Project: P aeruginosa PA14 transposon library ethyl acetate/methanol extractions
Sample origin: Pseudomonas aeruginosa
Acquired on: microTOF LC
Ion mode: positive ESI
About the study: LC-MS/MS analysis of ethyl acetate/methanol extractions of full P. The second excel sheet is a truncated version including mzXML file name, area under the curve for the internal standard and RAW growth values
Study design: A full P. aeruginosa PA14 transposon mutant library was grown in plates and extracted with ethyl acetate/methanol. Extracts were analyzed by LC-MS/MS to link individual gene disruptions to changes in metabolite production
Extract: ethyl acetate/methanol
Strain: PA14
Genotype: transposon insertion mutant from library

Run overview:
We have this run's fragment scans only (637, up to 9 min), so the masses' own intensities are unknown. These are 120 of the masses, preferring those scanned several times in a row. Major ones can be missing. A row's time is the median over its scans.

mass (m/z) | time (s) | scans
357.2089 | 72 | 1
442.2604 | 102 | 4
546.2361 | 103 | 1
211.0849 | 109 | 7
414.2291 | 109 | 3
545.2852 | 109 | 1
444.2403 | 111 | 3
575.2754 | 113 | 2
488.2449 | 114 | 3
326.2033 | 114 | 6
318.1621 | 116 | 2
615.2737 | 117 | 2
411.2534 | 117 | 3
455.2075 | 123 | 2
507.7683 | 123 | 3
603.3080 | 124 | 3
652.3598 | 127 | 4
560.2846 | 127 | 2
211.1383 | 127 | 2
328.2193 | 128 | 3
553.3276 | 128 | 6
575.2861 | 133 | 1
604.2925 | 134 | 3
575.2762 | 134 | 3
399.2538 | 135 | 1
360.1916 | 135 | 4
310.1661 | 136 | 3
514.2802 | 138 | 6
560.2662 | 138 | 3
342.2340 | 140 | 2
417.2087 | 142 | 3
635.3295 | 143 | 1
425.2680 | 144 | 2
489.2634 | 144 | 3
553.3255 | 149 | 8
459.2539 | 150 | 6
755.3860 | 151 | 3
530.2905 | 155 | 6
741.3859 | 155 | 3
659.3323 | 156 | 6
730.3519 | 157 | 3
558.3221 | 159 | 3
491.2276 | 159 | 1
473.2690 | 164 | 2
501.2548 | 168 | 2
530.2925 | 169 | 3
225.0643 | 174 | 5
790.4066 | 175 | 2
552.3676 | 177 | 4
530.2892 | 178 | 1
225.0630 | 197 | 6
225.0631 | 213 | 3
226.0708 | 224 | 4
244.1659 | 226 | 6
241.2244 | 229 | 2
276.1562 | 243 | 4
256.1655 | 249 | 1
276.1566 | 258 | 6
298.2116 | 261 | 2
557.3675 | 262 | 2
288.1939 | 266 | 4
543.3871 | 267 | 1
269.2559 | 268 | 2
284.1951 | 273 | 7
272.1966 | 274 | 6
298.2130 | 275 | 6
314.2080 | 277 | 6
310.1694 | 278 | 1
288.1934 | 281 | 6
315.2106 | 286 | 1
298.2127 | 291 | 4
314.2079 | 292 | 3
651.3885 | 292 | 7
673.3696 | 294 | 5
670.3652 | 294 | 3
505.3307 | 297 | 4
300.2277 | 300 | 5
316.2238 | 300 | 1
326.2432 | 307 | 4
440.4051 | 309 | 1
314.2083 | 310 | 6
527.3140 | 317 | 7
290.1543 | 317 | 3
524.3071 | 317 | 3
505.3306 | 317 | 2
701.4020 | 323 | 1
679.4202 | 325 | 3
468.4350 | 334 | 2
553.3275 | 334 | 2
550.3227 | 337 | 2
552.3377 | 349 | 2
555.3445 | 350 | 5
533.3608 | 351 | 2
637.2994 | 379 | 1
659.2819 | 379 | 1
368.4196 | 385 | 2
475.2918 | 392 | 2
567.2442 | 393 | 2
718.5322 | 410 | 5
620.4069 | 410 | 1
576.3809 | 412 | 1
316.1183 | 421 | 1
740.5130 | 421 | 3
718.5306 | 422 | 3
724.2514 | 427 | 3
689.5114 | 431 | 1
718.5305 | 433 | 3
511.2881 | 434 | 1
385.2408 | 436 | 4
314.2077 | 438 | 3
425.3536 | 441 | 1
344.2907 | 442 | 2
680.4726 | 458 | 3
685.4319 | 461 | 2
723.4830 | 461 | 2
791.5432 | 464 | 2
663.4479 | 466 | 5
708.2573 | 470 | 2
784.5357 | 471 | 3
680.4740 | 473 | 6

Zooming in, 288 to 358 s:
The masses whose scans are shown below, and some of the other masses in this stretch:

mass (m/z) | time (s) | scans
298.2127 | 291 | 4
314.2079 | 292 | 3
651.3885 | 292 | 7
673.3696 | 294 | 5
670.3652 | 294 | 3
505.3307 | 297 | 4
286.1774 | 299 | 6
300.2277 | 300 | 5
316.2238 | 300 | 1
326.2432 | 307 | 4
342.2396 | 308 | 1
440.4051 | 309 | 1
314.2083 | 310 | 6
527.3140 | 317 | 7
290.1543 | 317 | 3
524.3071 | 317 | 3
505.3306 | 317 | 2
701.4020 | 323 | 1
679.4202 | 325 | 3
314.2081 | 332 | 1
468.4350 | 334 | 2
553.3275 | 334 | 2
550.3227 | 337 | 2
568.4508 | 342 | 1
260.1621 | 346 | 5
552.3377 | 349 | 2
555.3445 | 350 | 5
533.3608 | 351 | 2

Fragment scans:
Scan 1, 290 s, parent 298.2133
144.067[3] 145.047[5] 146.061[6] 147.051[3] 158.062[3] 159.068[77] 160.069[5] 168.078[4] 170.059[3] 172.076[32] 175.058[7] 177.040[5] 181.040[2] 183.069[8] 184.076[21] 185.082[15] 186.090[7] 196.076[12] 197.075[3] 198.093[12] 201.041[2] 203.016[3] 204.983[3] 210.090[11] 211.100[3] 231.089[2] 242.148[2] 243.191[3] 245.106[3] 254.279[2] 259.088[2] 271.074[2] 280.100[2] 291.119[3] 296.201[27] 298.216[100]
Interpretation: Likely formula C20H27NO ([M+H]+, ion C20H28NO+).
Peaks:
298.216 = C20H28NO+ precursor
198.093 = C13H12NO+
186.090 = C12H12NO+
184.076 = C12H10NO+
172.076 = C11H10NO+
146.061 = C9H8NO+

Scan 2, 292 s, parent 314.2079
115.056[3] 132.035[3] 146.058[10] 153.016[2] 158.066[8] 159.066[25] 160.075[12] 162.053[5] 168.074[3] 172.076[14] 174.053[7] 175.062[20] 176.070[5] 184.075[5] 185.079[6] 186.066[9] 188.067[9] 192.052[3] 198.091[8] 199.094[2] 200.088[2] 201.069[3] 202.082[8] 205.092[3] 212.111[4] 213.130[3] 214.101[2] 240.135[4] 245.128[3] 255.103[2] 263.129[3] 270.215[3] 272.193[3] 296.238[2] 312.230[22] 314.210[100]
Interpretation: Likely formula C20H27NO2 ([M+H]+, ion C20H28NO2+). Class: Quinolines and derivatives.
Peaks:
314.210 = C20H28NO2+ precursor
213.130 = C15H17O+
198.091 = C13H12NO+
184.075 = C12H10NO+
176.070 = C10H10NO2+
174.053 = C10H8NO2+
172.076 = C11H10NO+
162.053 = C9H8NO2+
160.075 = C10H10NO+
146.058 = C9H8NO+
Chance of each structure for C20H27NO2 [M+H]+:
1-hydroxy-2-[(Z)-undec-4-enyl]quinolin-4-one, CCCCCCC=CCCCc1cc(=O)c2ccccc2n1O: 0.28
1-methoxy-3-methyl-2-[(E)-non-2-enyl]quinolin-4-one, CCCCCCC=CCc1c(C)c(=O)c2ccccc2n1OC: 0.03
not listed: 0.69

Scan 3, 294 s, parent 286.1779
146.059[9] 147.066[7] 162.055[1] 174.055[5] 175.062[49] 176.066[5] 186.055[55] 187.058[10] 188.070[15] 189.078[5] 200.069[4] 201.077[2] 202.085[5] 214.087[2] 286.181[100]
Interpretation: Likely calcium adduct ion: CaC15H29NNa+.

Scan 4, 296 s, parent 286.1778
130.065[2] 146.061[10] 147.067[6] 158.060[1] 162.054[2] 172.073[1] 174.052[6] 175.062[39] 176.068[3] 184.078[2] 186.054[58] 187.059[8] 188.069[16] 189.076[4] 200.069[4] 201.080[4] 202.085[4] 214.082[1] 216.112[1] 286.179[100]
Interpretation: Likely calcium adduct ion: CaC15H29NNa+.

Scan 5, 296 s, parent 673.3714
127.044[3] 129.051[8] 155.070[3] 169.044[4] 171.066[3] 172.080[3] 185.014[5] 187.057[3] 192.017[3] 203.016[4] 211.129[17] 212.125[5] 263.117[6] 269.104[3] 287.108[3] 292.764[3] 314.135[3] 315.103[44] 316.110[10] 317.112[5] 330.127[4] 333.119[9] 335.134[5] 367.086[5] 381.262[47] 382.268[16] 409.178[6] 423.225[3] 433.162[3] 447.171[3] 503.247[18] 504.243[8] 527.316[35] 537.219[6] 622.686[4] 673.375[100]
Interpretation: Tentatively Rha-Rha-C10-C10, CCCCCCCC(CC(=O)O)OC(=O)CC(CCCCCCC)OC1OC(C)C(O)C(O)C1OC1OC(C)C(O)C(O)C1O or a related isomer (C32H58O13, [M+Na]+). Class: Fatty Acyls.
Peaks:
673.375 = C32H58NaO13+ precursor
527.316 = C26H48NaO9+
423.225 = C19H35O10+
269.104 = C13H17O6+
211.129 = C10H20NaO3+
187.057 = C6H12NaO5+
171.066 = C8H11O4+
129.051 = C4H10NaO3+

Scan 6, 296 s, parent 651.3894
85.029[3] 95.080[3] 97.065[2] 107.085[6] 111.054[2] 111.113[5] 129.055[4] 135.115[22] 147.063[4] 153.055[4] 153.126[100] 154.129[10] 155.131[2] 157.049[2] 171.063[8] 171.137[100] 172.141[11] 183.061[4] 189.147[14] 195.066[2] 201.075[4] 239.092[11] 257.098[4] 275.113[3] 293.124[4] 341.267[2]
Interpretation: Appears at about the same time as scan 5, and together they fit one molecule, C32H58O13, as [M+Na]+ there and [M+H]+ here. Tentatively Rha-Rha-C10-C10, CCCCCCCC(CC(=O)O)OC(=O)CC(CCCCCCC)OC1OC(C)C(O)C(O)C1OC1OC(C)C(O)C(O)C1O or a related isomer (C32H58O13, [M+H]+). Class: Fatty Acyls.
Peaks:
257.098 = C19H13O+
239.092 = C12H15O5+
189.147 = C10H21O3+
171.137 = C10H19O2+
153.126 = C10H17O+
147.063 = C6H11O4+
135.115 = C10H15+
107.085 = C8H11+

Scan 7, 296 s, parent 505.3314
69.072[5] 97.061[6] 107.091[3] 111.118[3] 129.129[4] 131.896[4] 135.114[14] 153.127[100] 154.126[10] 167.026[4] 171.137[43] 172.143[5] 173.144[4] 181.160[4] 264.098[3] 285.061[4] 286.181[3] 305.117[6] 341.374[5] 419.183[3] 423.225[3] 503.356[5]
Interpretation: [M+H]+ of C26H48O9; probably Rha-C10-C10, CCCCCCCC(CC(=O)O)OC(=O)CC(CCCCCCC)OC1OC(C)C(O)C(O)C1O or a near isomer. Class: Fatty Acyls.
Peaks:
171.137 = C10H19O2+
153.127 = C10H17O+

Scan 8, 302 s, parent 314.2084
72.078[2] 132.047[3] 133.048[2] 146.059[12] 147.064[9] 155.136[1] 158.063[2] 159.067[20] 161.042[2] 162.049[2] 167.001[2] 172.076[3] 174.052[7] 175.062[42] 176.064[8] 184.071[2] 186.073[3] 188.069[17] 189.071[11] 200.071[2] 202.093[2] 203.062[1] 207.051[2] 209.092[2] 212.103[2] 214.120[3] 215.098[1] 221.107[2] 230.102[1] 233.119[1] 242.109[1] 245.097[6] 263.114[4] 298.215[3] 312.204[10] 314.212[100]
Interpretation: Likely magnesium adduct ion: MgC16H33NOCl+.

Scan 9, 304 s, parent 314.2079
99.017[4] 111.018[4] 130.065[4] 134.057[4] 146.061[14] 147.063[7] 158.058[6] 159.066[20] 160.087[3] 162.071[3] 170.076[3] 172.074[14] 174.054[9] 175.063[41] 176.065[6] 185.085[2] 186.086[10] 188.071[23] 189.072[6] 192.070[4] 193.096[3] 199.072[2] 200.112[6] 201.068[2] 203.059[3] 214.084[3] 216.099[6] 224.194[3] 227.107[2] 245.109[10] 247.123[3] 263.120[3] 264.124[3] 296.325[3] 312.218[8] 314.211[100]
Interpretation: Tentative composition C20H28NO2+.
Peaks:
314.211 = C20H28NO2+ precursor
227.107 = C15H15O2+
214.084 = C13H12NO2+
188.071 = C11H10NO2+
174.054 = C10H8NO2+
172.074 = C11H10NO+
146.061 = C9H8NO+
130.065 = C9H8N+
Chance of each structure for C20H27NO2 [M+H]+:
1-hydroxy-2-[(Z)-undec-4-enyl]quinolin-4-one, CCCCCCC=CCCCc1cc(=O)c2ccccc2n1O: 0.39
not listed: 0.61

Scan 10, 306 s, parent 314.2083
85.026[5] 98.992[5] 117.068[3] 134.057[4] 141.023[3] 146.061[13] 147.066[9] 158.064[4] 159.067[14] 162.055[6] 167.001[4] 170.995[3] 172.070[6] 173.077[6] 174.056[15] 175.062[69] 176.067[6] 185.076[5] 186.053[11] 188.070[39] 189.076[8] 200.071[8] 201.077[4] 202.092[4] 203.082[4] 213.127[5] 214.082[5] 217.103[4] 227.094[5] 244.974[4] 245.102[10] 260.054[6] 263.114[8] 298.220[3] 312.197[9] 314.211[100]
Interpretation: Likely magnesium adduct ion: MgC16H33NOCl+.

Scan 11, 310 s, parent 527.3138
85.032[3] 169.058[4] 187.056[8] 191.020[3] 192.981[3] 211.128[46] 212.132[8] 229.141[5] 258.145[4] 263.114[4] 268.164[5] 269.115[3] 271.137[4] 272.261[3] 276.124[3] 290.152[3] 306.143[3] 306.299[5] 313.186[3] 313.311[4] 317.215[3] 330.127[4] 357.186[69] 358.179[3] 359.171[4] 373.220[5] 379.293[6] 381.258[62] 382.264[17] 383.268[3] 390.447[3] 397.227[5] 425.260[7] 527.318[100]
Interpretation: [M+Na]+ of C26H48O9; probably Rha-C10-C10, CCCCCCCC(CC(=O)O)OC(=O)CC(CCCCCCC)OC1OC(C)C(O)C(O)C1O or a near isomer. Class: Fatty Acyls.
Peaks:
527.318 = C26H48NaO9+ precursor
381.258 = C20H38NaO5+
357.186 = C16H30NaO7+
313.311 = C20H41O2+
313.186 = C13H29O8+
271.137 = C10H23O8+
263.114 = C11H19O7+
211.128 = C10H20NaO3+
191.020 = C6H7O7+

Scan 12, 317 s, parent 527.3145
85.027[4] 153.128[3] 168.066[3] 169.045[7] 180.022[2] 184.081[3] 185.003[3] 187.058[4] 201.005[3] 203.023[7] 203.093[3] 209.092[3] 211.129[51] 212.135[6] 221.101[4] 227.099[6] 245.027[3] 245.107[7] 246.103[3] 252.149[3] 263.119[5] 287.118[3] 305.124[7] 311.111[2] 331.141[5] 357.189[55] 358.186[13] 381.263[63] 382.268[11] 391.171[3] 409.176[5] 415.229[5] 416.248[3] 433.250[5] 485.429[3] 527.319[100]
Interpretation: [M+Na]+ of C26H48O9; probably Rha-C10-C10, CCCCCCCC(CC(=O)O)OC(=O)CC(CCCCCCC)OC1OC(C)C(O)C(O)C1O or a near isomer. Class: Fatty Acyls.
Peaks:
527.319 = C26H48NaO9+ precursor
331.141 = C15H23O8+
221.101 = C9H17O6+
211.129 = C10H20NaO3+
203.093 = C9H15O5+
169.045 = C6H10NaO4+
153.128 = C10H17O+

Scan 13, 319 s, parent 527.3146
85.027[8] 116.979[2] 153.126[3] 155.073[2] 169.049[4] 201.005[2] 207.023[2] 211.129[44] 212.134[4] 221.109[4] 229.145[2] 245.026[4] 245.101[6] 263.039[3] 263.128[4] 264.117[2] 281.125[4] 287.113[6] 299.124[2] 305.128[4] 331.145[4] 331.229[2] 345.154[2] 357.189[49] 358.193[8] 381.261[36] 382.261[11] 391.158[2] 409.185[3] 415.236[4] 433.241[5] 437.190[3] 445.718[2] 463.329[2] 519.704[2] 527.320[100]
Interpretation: Tentatively Rha-C10-C10, CCCCCCCC(CC(=O)O)OC(=O)CC(CCCCCCC)OC1OC(C)C(O)C(O)C1O or a related isomer (C26H48O9, [M+Na]+). Class: Fatty Acyls.
Peaks:
527.320 = C26H48NaO9+ precursor
463.329 = C24H47O8+
415.236 = C21H35O8+
381.261 = C20H38NaO5+
281.125 = C11H21O8+
229.145 = C12H21O4+
211.129 = C10H20NaO3+
201.005 = C7H5O7+

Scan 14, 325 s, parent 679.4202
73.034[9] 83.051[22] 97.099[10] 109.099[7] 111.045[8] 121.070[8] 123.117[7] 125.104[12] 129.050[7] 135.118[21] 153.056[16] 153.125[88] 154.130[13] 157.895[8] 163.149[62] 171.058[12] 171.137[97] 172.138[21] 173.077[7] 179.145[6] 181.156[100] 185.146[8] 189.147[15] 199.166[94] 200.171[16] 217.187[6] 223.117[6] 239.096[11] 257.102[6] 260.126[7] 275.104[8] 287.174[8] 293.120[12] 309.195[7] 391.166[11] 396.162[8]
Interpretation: Tentative composition C34H61O13+. What was isolated is the M+2 isotope of that ion.

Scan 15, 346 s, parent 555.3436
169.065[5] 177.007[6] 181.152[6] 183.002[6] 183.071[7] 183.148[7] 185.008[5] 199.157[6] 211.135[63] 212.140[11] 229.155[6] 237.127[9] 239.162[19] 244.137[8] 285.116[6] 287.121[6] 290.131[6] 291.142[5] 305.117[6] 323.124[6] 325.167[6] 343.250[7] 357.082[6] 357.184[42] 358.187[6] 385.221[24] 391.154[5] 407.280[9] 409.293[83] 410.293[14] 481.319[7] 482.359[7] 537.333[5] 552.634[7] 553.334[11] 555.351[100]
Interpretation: Tentative composition C28H50NaO9+. What was isolated is the M+2 isotope of that ion.

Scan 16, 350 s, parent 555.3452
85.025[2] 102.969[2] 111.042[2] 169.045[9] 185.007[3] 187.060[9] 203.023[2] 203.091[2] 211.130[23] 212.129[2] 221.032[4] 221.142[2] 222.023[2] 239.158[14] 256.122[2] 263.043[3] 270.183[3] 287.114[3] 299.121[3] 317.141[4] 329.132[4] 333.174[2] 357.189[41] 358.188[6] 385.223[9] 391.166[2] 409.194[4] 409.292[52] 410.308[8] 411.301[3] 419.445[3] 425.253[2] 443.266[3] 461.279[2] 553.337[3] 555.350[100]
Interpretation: Tentatively CCCCCCCCCC(CC(=O)O)OC(=O)CC(CCCCCCC)OC1OC(C)C(O)C(O)C1O or a related isomer (C28H52O9, [M+Na]+). Class: Fatty Acyls.
Peaks:
555.350 = C28H52NaO9+ precursor
461.279 = C23H41O9+
425.253 = C21H38NaO7+
409.292 = C22H42NaO5+
287.114 = C13H19O7+
211.130 = C10H20NaO3+
111.042 = C4H8NaO2+
85.025 = C2H6NaO2+
Chance of each structure for C28H52O9 [M+Na]+:
CCCCCCCCCC(CC(=O)O)OC(=O)CC(CCCCCCC)OC1OC(C)C(O)C(O)C1O: 0.33
CCCCCCCCCC(CC(=O)OC(CCCCCCC)CC(=O)O)OC1OC(C)C(O)C(O)C1O: 0.13
not listed: 0.54

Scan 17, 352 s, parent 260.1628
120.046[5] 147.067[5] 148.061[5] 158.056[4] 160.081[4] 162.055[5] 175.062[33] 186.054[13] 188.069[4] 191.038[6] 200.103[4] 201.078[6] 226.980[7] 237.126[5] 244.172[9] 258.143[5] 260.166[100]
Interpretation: Tentative composition C16H22NO2+.

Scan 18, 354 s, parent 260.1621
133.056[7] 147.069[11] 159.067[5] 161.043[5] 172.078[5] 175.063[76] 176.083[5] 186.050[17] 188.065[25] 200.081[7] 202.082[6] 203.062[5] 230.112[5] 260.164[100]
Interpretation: Tentatively 2-heptyl-3-hydroxy-4(1H)-Quinolone, CCCCCCCc1nc2ccccc2c(O)c1O (C16H21NO2, [M+H]+).
Chance of each structure for C16H21NO2 [M+H]+:
2-heptyl-3-hydroxy-4(1H)-Quinolone, CCCCCCCc1nc2ccccc2c(O)c1O: 0.53
not listed: 0.47

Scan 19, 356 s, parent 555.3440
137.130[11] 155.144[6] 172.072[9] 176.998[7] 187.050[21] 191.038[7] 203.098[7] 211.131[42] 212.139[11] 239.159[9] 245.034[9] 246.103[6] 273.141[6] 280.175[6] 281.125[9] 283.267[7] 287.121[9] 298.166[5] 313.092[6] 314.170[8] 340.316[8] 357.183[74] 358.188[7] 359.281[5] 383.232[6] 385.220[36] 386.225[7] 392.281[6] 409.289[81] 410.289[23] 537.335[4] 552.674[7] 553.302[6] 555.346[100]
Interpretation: Tentatively CCCCCCCCCC(CC(=O)O)OC(=O)CC(CCCCCCC)OC1OC(C)C(O)C(O)C1O or a related isomer (C28H52O9, [M+Na]+). Class: Fatty Acyls.
Peaks:
555.346 = C28H52NaO9+ precursor
537.335 = C28H50NaO8+
409.289 = C22H42NaO5+
383.232 = C17H35O9+
359.281 = C20H39O5+
313.092 = C12H18NaO8+
281.125 = C11H21O8+
239.159 = C12H24NaO3+
155.144 = C10H19O+
Chance of each structure for C28H52O9 [M+Na]+:
CCCCCCCCCC(CC(=O)O)OC(=O)CC(CCCCCCC)OC1OC(C)C(O)C(O)C1O: 0.33
CCCCCCCCCC(CC(=O)OC(CCCCCCC)CC(=O)O)OC1OC(C)C(O)C(O)C1O: 0.13
not listed: 0.54

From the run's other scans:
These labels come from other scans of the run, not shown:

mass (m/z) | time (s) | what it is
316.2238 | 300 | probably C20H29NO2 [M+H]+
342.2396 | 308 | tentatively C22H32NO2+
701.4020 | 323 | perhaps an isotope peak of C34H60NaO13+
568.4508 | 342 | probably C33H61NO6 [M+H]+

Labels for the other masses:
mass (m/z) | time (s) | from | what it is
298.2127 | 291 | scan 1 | probably C20H27NO [M+H]+
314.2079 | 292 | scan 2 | probably C20H27NO2 [M+H]+
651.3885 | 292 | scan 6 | tentatively Rha-Rha-C10-C10 or an isomer, C32H58O13 [M+H]+
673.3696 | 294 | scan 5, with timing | probably [M+Na]+ of the molecule that gives 651.3885 (tentatively Rha-Rha-C10-C10 or an isomer)
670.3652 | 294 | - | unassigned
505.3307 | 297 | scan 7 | likely Rha-C10-C10 or an isomer, C26H48O9 [M+H]+
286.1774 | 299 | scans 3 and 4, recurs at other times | probably a calcium adduct ion (perhaps background, or a peak's tail)
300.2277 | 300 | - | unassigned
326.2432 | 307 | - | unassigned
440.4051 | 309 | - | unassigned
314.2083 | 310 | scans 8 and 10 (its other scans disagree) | probably a magnesium adduct ion
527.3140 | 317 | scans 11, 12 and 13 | likely Rha-C10-C10 or an isomer, C26H48O9 [M+Na]+
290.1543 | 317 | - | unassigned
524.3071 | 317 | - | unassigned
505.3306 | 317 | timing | probably [M+H]+ of the molecule that gives 527.3140 (likely Rha-C10-C10 or an isomer)
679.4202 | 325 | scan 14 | perhaps an isotope peak of C34H61O13+
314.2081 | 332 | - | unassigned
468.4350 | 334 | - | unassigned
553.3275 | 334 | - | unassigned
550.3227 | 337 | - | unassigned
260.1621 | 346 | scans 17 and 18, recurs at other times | tentatively 2-heptyl-3-hydroxy-4(1H)-Quinolone, C16H21NO2 [M+H]+ (perhaps background, or a peak's tail)
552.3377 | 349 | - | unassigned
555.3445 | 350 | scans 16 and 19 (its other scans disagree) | tentatively CCCCCCCCCC(CC(=O)O)OC(=O)CC(CCCCCCC)OC1OC(C)C(O)C(O)C1O or an isomer, C28H52O9 [M+Na]+
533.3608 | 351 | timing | probably [M+H]+ of the molecule that gives 555.3445 (C28H52O9)

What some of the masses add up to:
- At 292 s, 2 masses probably come from one molecule, tentatively Rha-Rha-C10-C10 or an isomer (C32H58O13): 651.3885 [M+H]+ and 673.3696 [M+Na]+.
- At 317 s, 2 masses probably come from one molecule, likely Rha-C10-C10 or an isomer (C26H48O9): 527.3140 [M+Na]+ and 505.3306 [M+H]+.
- At 350 s, 2 masses probably come from one molecule, tentatively CCCCCCCCCC(CC(=O)O)OC(=O)CC(CCCCCCC)OC1OC(C)C(O)C(O)C1O or an isomer (C28H52O9): 555.3445 [M+Na]+ and 533.3608 [M+H]+.